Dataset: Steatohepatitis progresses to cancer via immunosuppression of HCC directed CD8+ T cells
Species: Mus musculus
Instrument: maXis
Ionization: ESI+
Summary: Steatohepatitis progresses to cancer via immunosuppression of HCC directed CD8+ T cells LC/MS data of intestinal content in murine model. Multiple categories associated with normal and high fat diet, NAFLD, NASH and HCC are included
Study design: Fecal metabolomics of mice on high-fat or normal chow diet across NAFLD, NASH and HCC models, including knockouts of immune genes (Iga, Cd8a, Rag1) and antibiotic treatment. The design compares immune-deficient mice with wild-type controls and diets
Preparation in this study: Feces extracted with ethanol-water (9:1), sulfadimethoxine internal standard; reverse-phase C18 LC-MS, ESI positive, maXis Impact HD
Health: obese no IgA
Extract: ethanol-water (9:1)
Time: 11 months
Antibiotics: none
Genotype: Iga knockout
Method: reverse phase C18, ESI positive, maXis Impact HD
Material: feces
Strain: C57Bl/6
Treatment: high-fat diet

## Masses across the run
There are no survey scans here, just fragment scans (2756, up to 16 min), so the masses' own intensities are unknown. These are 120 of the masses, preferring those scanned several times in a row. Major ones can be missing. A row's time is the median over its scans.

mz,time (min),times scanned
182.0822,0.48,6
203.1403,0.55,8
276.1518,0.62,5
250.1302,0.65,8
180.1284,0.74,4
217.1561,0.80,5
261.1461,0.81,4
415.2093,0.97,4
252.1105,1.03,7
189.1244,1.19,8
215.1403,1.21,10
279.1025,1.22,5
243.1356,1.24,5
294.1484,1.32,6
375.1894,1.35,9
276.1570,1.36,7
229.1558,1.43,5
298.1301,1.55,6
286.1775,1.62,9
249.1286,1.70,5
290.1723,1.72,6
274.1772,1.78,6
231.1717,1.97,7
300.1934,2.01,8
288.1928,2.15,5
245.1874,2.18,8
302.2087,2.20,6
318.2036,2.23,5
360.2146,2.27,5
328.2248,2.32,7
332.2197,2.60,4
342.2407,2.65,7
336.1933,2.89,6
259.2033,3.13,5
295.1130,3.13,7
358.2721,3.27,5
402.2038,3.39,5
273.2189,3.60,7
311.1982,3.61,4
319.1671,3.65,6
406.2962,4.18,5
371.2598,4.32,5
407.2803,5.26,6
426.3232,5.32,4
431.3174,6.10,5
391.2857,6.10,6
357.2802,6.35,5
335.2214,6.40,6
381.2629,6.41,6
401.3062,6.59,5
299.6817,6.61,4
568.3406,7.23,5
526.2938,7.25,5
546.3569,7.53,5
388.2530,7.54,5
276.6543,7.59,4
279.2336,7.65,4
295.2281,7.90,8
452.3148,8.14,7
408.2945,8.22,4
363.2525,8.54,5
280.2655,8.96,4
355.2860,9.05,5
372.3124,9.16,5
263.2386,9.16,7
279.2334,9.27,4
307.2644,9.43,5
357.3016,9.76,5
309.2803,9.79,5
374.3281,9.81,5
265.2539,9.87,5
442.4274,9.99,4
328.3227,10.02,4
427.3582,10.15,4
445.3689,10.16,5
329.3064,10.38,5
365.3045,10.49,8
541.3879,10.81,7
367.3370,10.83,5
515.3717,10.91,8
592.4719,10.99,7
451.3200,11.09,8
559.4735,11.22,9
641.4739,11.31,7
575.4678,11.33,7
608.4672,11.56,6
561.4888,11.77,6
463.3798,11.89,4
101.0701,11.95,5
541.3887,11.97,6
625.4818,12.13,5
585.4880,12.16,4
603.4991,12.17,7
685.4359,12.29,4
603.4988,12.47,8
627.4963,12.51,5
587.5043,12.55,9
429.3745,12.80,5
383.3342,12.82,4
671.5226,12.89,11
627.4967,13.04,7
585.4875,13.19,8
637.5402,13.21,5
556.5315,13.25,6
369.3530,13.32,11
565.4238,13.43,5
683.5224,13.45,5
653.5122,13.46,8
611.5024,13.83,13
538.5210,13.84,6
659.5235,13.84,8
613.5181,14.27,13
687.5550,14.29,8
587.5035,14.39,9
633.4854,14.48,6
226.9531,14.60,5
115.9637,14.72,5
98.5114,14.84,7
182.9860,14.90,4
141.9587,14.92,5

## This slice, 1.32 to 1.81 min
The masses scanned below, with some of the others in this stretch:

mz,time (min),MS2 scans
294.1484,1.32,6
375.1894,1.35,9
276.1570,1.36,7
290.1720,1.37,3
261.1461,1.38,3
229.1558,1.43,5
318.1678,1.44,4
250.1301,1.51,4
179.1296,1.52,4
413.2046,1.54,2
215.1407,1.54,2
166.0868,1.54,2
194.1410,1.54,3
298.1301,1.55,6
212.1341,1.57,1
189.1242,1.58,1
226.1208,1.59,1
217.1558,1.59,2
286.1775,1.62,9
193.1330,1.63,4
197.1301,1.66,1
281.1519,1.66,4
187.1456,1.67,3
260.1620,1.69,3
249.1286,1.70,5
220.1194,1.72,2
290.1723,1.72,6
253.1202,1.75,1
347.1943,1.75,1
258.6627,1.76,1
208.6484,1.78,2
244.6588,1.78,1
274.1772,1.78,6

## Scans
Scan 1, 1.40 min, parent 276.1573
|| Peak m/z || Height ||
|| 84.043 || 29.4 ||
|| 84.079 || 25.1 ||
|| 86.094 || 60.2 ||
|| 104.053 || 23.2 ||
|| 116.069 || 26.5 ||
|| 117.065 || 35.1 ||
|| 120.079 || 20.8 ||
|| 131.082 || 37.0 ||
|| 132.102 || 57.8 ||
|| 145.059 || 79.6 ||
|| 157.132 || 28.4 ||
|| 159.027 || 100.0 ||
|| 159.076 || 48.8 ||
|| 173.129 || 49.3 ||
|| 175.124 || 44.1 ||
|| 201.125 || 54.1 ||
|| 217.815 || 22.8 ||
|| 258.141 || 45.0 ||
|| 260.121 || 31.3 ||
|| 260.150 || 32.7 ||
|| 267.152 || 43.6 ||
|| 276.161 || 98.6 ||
Precursor loses C2H5NO2 to 201.125. Formula: undetermined. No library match.

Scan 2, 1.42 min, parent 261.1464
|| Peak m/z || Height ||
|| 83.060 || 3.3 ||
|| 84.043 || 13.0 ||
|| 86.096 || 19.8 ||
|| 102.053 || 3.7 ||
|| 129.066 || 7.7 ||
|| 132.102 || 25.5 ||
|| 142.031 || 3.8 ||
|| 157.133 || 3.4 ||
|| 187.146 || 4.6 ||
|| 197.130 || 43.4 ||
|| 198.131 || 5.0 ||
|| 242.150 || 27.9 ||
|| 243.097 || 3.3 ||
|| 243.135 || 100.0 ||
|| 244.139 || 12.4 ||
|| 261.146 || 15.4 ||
Tentatively Glu-Leu, CC(C)CC(NC(=O)C(N)CCC(=O)O)C(=O)O or a related isomer (C11H20N2O5, [M+H]+). Likely class: Carboxylic acids and derivatives.
Fragment ions:
86.096 C5H12N+
129.066 C5H9N2O2+
132.102 C6H14NO2+
197.130 C10H17N2O2+
243.135 C11H19N2O4+
261.146 C11H21N2O5+ precursor
Ranked candidates for C11H20N2O5 [M+H]+:
Glu-Leu, CC(C)CC(NC(=O)C(N)CCC(=O)O)C(=O)O: 18%
glutamylisoleucine, CCC(C)C(NC(=O)C(N)CCC(=O)O)C(=O)O: 14%
gamma-Glutamylleucine, CC(C)CC(NC(=O)CCC(N)C(=O)O)C(=O)O: 5%
not listed: 63%

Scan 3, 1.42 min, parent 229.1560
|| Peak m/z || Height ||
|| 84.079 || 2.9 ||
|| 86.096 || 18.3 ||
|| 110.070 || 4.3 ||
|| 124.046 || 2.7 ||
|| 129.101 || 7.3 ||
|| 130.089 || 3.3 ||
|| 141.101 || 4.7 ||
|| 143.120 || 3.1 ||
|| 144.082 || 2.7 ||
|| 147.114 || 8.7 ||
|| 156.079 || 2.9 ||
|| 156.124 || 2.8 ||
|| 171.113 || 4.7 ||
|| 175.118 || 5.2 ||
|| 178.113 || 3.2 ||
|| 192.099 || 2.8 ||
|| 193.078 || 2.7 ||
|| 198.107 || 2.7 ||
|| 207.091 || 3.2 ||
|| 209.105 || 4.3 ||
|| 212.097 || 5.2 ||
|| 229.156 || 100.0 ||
Ion formula probably C11H21N2O3+. This scan alone may not settle the call.

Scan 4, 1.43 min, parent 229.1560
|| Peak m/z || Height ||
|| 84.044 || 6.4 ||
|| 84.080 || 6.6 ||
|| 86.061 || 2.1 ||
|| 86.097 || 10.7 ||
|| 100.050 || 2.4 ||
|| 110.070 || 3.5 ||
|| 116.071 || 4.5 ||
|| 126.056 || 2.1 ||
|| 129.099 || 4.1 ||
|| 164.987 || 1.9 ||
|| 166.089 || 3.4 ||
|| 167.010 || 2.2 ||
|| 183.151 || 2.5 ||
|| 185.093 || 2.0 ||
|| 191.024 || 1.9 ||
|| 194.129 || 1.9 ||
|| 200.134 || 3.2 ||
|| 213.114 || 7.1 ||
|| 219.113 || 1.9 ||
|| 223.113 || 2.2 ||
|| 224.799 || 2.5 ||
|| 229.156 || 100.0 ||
Ion formula probably C11H21N2O3+.

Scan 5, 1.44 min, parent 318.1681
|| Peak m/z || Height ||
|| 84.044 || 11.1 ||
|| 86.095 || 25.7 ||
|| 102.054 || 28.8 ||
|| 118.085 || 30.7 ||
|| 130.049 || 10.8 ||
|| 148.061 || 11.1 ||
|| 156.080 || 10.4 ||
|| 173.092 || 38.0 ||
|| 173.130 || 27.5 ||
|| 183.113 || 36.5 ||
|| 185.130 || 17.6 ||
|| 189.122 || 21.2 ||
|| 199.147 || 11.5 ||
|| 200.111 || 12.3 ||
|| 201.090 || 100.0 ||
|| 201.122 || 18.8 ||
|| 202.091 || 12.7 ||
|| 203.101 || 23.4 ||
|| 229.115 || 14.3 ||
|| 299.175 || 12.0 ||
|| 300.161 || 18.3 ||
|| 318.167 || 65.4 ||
C13H24N3O6+; most likely C13H23N3O6 as [M+H]+. No structure assigned. This scan alone may not settle the call.
Fragment ions:
84.044 C4H6NO+
86.095 C5H12N+
102.054 C4H8NO2+
118.085 C5H12NO2+
148.061 C5H10NO4+
156.080 C11H10N+
173.092 C7H13N2O3+
183.113 C9H15N2O2+
185.130 C9H17N2O2+
201.090 C11H11N3O+•
203.101 C8H15N2O4+
318.167 C13H24N3O6+ precursor

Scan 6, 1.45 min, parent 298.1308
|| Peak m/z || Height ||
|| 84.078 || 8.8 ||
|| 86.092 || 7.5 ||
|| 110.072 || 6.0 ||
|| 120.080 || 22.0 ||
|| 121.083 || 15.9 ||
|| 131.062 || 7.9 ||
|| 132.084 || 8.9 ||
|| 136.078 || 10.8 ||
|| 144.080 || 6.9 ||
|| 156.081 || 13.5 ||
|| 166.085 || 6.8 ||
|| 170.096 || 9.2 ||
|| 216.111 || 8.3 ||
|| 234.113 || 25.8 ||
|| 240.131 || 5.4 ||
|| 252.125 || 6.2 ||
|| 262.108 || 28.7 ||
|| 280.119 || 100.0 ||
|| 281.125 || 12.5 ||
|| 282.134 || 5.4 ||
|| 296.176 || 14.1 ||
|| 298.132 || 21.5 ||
Ion formula probably C14H20NO6+.
Fragment ions:
120.080 C8H10N+
144.080 C10H10N+
156.081 C11H10N+
170.096 C12H12N+
234.113 C13H16NO3+
262.108 C14H16NO4+
280.119 C14H18NO5+
298.132 C14H20NO6+ precursor

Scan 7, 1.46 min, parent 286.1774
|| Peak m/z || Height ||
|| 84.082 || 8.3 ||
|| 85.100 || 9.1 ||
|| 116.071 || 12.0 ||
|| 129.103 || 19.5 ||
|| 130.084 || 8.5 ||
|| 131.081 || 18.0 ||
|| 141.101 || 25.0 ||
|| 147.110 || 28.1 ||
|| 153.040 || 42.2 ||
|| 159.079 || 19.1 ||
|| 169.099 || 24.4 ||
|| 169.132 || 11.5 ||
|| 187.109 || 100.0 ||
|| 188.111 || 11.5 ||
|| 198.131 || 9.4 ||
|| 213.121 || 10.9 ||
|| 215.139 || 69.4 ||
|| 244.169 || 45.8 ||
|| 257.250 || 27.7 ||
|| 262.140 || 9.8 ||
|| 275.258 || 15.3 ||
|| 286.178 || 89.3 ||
By mass alone: 131.081 C5H11N2O2+, 129.103 C6H13N2O+, 116.071 C5H10NO2+, 84.082 C5H10N+. Formula: undetermined. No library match.

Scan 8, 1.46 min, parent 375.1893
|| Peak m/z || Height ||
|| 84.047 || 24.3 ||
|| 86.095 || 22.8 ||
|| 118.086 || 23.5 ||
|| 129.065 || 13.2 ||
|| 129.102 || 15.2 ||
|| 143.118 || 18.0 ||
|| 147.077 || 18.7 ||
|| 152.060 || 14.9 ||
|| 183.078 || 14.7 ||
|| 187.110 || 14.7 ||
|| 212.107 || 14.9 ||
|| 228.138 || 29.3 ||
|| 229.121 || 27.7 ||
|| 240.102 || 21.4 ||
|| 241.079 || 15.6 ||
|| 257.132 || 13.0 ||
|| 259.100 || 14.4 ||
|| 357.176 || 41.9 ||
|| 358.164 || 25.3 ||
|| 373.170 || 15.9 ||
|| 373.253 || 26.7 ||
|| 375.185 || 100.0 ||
C15H27N4O7+; most likely C15H26N4O7 as [M+H]+. No structure assigned. This scan alone may not settle the call.
Fragment ions:
118.086 C5H12NO2+
129.065 C5H9N2O2+
129.102 C6H13N2O+
143.118 C7H15N2O+
147.077 C5H11N2O3+
183.078 C11H9N3+•
187.110 C11H13N3+•
212.107 C14H14NO+
228.138 C13H16N4+•
229.121 C13H15N3O+•
241.079 C5H13N4O7+
357.176 C15H25N4O6+
375.185 C15H27N4O7+ precursor
Ranked candidates for C15H26N4O7 [M+H]+:
Gln-Glu-Val, CC(C)C(NC(=O)C(CCC(=O)O)NC(=O)C(N)CCC(N)=O)C(=O)O: 31%
Glu-Gln-Val, CC(C)C(NC(=O)C(CCC(N)=O)NC(=O)C(N)CCC(=O)O)C(=O)O: 8%
not listed: 61%

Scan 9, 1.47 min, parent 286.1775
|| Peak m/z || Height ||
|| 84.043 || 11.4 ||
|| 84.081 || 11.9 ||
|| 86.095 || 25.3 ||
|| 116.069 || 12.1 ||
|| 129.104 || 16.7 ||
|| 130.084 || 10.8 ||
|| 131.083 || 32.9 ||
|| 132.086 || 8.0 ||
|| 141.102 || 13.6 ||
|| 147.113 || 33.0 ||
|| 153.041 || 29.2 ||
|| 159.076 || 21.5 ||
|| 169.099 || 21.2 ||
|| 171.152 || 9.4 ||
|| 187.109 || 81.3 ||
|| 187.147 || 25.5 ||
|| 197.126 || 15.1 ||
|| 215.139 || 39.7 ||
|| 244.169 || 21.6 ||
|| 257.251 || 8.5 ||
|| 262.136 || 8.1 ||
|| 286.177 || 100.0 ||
Ion formula probably C13H24N3O4+. This scan alone may not settle the call.

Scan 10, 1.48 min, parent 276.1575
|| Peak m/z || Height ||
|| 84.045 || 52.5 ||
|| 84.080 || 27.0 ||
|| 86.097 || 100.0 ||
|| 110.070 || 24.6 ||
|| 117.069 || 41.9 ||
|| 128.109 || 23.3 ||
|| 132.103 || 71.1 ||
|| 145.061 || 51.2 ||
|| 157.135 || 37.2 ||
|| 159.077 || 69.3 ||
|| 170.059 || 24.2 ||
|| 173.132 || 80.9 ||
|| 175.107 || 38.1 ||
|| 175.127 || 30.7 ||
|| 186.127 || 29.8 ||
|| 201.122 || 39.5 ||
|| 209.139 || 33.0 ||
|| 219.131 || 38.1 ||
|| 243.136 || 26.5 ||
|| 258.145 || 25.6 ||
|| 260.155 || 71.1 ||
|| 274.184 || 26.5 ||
Ion formula probably C11H22N3O5+. This scan alone may not settle the call.

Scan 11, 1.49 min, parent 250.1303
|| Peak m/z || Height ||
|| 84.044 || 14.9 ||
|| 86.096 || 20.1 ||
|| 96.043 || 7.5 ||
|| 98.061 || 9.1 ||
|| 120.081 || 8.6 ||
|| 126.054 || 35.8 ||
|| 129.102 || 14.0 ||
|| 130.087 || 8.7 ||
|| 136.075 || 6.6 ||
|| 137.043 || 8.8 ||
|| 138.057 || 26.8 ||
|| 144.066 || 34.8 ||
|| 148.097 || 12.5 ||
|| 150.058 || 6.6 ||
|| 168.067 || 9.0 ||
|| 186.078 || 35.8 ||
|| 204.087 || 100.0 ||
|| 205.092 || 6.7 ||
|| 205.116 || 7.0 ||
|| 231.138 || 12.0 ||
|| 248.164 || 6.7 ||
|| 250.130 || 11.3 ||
[M+H]+ of C10H19NO6; best candidate, uncertain: CCOC1OC(CO)C(O)C(O)C1NC(C)=O. Likely class: Organooxygen compounds.
Fragment ions:
84.044 C4H6NO+
86.096 C5H12N+
98.061 C5H8NO+
120.081 C8H10N+
126.054 C6H8NO2+
130.087 C6H12NO2+
136.075 C8H10NO+
144.066 C6H10NO3+
148.097 C6H14NO3+
204.087 C8H14NO5+
250.130 C10H20NO6+ precursor
Ranked candidates for C10H19NO6 [M+H]+:
CCOC1OC(CO)C(O)C(O)C1NC(C)=O: 58%
not listed: 42%

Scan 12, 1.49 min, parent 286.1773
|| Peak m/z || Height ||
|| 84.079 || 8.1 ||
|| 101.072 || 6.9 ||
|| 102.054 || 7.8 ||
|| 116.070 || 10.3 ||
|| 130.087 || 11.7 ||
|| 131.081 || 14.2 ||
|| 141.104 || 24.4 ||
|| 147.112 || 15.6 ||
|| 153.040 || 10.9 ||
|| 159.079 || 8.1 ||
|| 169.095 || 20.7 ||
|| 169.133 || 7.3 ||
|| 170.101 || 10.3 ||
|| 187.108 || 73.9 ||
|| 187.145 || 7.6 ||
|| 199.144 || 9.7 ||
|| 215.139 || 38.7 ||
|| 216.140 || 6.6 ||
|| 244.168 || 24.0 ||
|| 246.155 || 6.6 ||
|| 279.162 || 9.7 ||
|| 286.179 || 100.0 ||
By mass alone: 131.081 C5H11N2O2+, 130.087 C6H12NO2+, 116.070 C5H10NO2+, 102.054 C4H8NO2+. Formula: undetermined. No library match.

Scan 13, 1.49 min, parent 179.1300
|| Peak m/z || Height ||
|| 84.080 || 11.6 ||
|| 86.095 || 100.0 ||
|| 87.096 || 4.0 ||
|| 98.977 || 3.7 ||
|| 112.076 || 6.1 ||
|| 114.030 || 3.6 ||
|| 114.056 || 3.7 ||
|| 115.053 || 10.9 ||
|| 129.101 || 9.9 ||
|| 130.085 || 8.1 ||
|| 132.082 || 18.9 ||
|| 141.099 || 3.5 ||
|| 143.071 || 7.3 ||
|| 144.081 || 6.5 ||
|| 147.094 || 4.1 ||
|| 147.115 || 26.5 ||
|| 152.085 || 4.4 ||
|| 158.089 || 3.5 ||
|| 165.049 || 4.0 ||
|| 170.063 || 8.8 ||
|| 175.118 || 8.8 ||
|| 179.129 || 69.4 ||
By mass alone: 112.076 C6H10NO+, 86.095 C5H12N+, 84.080 C5H10N+. Formula: undetermined. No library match.

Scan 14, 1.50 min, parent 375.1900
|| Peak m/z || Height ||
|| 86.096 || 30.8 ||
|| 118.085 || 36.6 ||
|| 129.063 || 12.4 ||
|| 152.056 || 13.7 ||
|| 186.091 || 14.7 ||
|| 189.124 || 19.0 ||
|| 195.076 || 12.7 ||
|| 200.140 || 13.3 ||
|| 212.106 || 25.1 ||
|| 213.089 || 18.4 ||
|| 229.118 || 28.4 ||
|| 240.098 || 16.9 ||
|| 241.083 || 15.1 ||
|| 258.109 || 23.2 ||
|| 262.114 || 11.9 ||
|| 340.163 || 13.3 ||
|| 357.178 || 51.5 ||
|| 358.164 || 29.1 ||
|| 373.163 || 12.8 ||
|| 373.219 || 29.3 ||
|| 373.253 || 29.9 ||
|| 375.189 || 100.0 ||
C15H27N4O7+; most likely C15H26N4O7 as [M+H]+. No structure assigned. This scan alone may not settle the call.
Fragment ions:
86.096 C5H12N+
152.056 C4H10NO5+
186.091 C12H12NO+
189.124 C8H17N2O3+
195.076 C9H11N2O3+
213.089 C12H11N3O+•
229.118 C10H17N2O4+
240.098 C10H14N3O4+
241.083 C10H13N2O5+
258.109 C10H16N3O5+
357.178 C15H25N4O6+
375.189 C15H27N4O7+ precursor
Ranked candidates for C15H26N4O7 [M+H]+:
Gln-Glu-Val, CC(C)C(NC(=O)C(CCC(=O)O)NC(=O)C(N)CCC(N)=O)C(=O)O: 31%
Glu-Gln-Val, CC(C)C(NC(=O)C(CCC(N)=O)NC(=O)C(N)CCC(=O)O)C(=O)O: 8%
not listed: 61%

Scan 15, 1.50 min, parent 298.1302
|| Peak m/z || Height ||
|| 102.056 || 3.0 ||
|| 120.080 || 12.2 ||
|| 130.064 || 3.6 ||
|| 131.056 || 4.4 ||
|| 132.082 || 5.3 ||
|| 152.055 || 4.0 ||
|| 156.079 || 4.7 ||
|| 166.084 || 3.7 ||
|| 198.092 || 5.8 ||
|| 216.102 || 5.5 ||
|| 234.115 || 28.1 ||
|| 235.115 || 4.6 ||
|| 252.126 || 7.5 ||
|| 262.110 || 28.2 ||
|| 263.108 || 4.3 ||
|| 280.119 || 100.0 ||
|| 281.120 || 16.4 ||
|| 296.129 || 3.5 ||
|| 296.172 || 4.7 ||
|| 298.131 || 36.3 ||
C14H20NO6+; most likely C14H19NO6 as [M+H]+. No structure assigned. Likely class: Carboxylic acids and derivatives. This scan alone may not settle the call.
Fragment ions:
120.080 C8H10N+
152.055 C4H10NO5+
198.092 C13H12NO+
216.102 C13H14NO2+
280.119 C14H18NO5+
298.131 C14H20NO6+ precursor
Ranked candidates for C14H19NO6 [M+H]+:
O=C(O)C(Cc1ccccc1)NCC(=O)C(O)C(O)CO: 13%
not listed: 87%

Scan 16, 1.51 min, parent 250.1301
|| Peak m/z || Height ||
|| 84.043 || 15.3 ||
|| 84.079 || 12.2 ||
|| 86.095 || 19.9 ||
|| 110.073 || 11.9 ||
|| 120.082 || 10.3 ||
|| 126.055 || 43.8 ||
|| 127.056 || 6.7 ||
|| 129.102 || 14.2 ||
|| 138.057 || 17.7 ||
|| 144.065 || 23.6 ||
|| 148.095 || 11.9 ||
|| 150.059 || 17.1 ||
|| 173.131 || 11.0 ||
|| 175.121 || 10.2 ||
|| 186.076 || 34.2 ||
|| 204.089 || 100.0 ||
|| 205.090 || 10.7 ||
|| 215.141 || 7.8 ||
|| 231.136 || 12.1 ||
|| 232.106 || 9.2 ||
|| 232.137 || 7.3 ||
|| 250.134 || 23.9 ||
The ion is C10H20NO6+. This scan alone may not settle the call.

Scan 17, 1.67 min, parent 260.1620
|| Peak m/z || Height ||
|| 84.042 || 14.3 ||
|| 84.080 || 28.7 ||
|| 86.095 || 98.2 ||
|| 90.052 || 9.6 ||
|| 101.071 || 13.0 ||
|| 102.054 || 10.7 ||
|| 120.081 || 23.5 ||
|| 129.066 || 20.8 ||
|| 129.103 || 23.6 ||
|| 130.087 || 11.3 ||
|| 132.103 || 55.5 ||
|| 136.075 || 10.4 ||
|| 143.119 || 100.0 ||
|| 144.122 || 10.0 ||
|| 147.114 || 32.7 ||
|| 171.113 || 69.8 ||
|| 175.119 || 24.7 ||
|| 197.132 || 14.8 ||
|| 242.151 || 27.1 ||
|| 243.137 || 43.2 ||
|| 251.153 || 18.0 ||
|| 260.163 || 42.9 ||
C11H22N3O4+; most likely C11H21N3O4 as [M+H]+. No structure assigned.
Fragment ions:
86.095 C5H12N+
101.071 C4H9N2O+
102.054 C4H8NO2+
120.081 C8H10N+
129.066 C5H9N2O2+
130.087 C6H12NO2+
132.103 C6H14NO2+
136.075 C8H10NO+
143.119 C7H15N2O+
147.114 C6H15N2O2+
171.113 C8H15N2O2+
242.151 C11H20N3O3+
260.163 C11H22N3O4+ precursor

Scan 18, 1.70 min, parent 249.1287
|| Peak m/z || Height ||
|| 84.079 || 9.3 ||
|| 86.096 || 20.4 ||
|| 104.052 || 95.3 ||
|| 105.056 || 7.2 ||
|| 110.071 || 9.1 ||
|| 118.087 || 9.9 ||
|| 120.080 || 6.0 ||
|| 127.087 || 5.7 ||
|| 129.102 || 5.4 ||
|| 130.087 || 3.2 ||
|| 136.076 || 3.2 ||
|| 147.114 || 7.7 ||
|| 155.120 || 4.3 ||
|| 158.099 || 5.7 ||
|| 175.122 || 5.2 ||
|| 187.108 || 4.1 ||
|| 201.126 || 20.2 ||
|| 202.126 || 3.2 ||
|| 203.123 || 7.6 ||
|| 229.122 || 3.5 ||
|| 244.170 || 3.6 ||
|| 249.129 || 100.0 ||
[M+H]+ of C10H20N2O3S. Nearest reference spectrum met-val, CSCCC(N)C(=O)NC(C(=O)O)C(C)C; the fit is partial, so an isomer is as likely. Belongs to Carboxylic acids and derivatives.
Fragment ions:
86.096 C5H12N+
104.052 C4H10NS+
118.087 C5H12NO2+
120.080 C8H10N+
127.087 C6H11N2O+
129.102 C6H13N2O+
136.076 C8H10NO+
249.129 C10H21N2O3S+ precursor

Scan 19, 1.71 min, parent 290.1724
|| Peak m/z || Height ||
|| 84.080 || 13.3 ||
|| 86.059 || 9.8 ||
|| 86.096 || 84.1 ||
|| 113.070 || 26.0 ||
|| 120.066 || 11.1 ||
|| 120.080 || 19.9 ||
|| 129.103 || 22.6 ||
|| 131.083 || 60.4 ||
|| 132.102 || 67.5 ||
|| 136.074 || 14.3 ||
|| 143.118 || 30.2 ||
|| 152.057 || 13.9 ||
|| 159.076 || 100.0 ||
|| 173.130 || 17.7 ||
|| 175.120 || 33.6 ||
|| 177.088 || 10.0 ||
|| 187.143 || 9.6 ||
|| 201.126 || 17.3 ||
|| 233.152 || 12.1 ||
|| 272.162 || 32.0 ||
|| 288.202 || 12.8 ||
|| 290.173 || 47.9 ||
C12H24N3O5+; most likely C12H23N3O5 as [M+H]+. No structure assigned.
Fragment ions:
86.059 C4H8NO+
86.096 C5H12N+
113.070 C5H9N2O+
120.066 C4H10NO3+
120.080 C8H10N+
132.102 C6H14NO2+
143.118 C7H15N2O+
152.057 C7H8N2O2+•
159.076 C6H11N2O3+
177.088 C6H13N2O4+
187.143 C9H19N2O2+
201.126 C12H15N3+•
272.162 C12H22N3O4+
290.173 C12H24N3O5+ precursor

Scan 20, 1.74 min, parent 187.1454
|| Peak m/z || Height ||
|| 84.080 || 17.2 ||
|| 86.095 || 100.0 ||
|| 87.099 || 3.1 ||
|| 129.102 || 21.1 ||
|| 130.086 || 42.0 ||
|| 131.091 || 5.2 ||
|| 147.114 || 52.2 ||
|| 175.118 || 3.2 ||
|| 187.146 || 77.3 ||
C9H19N2O2+; most likely C9H18N2O2 as [M+H]+. No structure assigned. This scan alone may not settle the call.
Fragment ions:
84.080 C5H10N+
86.095 C5H12N+
129.102 C6H13N2O+
130.086 C6H12NO2+
187.146 C9H19N2O2+ precursor

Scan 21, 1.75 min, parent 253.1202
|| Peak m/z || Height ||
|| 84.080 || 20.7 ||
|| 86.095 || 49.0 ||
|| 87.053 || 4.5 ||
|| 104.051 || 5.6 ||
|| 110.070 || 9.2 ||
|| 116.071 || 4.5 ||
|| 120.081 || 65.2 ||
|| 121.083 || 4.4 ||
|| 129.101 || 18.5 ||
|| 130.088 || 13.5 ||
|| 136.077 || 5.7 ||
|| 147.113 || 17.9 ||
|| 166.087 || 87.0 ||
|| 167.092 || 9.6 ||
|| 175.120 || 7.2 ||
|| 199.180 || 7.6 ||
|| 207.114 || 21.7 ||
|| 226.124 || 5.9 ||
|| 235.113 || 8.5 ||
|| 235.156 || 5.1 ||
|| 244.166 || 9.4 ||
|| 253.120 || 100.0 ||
[M+H]+ of C12H16N2O4. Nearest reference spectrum Ser-phe, NC(CO)C(=O)NC(Cc1ccccc1)C(=O)O; the fit is partial, so an isomer is as likely. Class: Carboxylic acids and derivatives.
Fragment ions:
86.095 C5H12N+
120.081 C8H10N+
129.101 C6H13N2O+
166.087 C9H12NO2+
207.114 C11H15N2O2+
253.120 C12H17N2O4+ precursor

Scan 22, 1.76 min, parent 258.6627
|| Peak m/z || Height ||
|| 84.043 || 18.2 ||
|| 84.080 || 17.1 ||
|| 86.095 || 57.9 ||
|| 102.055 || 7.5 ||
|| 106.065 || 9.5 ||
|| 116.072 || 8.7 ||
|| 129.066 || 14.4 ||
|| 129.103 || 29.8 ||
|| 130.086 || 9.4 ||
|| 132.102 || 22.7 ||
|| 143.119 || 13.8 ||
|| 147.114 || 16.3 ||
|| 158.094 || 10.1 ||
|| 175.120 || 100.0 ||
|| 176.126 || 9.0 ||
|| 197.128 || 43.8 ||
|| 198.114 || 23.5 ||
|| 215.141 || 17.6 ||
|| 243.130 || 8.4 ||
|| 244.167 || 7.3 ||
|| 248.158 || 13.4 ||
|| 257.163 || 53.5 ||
Formula: undetermined. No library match.

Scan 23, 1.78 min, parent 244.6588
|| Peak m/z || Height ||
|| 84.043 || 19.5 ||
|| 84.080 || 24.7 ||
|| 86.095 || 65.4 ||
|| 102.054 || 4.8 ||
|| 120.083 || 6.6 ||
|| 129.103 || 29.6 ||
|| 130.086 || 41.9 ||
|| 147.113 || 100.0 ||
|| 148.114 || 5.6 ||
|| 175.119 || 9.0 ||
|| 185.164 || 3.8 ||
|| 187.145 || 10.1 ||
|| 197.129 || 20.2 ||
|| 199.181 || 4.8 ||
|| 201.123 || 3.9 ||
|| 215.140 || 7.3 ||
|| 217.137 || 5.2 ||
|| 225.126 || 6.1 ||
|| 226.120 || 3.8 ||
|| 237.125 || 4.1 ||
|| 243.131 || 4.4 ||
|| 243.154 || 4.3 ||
Formula: undetermined. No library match.

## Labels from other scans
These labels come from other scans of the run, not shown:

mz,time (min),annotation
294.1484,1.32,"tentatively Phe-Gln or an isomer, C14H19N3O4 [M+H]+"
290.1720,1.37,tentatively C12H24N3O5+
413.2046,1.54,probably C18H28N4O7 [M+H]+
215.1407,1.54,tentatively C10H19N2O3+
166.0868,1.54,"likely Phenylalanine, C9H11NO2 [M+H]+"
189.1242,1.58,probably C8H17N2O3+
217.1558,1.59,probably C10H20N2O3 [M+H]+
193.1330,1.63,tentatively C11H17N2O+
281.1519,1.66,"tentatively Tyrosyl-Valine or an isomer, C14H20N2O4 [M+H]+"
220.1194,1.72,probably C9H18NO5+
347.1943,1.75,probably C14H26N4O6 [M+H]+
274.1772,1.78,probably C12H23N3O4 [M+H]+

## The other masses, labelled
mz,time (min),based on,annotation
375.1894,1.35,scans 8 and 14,probably C15H26N4O7 [M+H]+
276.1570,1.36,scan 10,tentatively C11H22N3O5+
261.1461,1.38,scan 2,"tentatively Glu-Leu or an isomer, C11H20N2O5 [M+H]+"
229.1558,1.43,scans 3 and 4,tentatively C11H21N2O3+
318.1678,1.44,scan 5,probably C13H23N3O6 [M+H]+
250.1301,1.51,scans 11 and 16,"tentatively CCOC1OC(CO)C(O)C(O)C1NC(C)=O, C10H19NO6 [M+H]+"
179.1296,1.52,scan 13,unassigned
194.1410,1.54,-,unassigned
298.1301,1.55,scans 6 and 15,probably C14H19NO6 [M+H]+
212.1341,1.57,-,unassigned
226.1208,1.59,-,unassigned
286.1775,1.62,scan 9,tentatively C13H24N3O4+
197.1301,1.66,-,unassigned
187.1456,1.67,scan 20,probably C9H18N2O2 [M+H]+
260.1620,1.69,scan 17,probably C11H21N3O4 [M+H]+
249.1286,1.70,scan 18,"tentatively met-val or an isomer, C10H20N2O3S [M+H]+"
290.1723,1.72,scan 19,probably C12H23N3O5 [M+H]+
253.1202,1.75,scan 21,"tentatively Ser-phe or an isomer, C12H16N2O4 [M+H]+"
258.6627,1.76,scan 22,unassigned
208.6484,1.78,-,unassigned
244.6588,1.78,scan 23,unassigned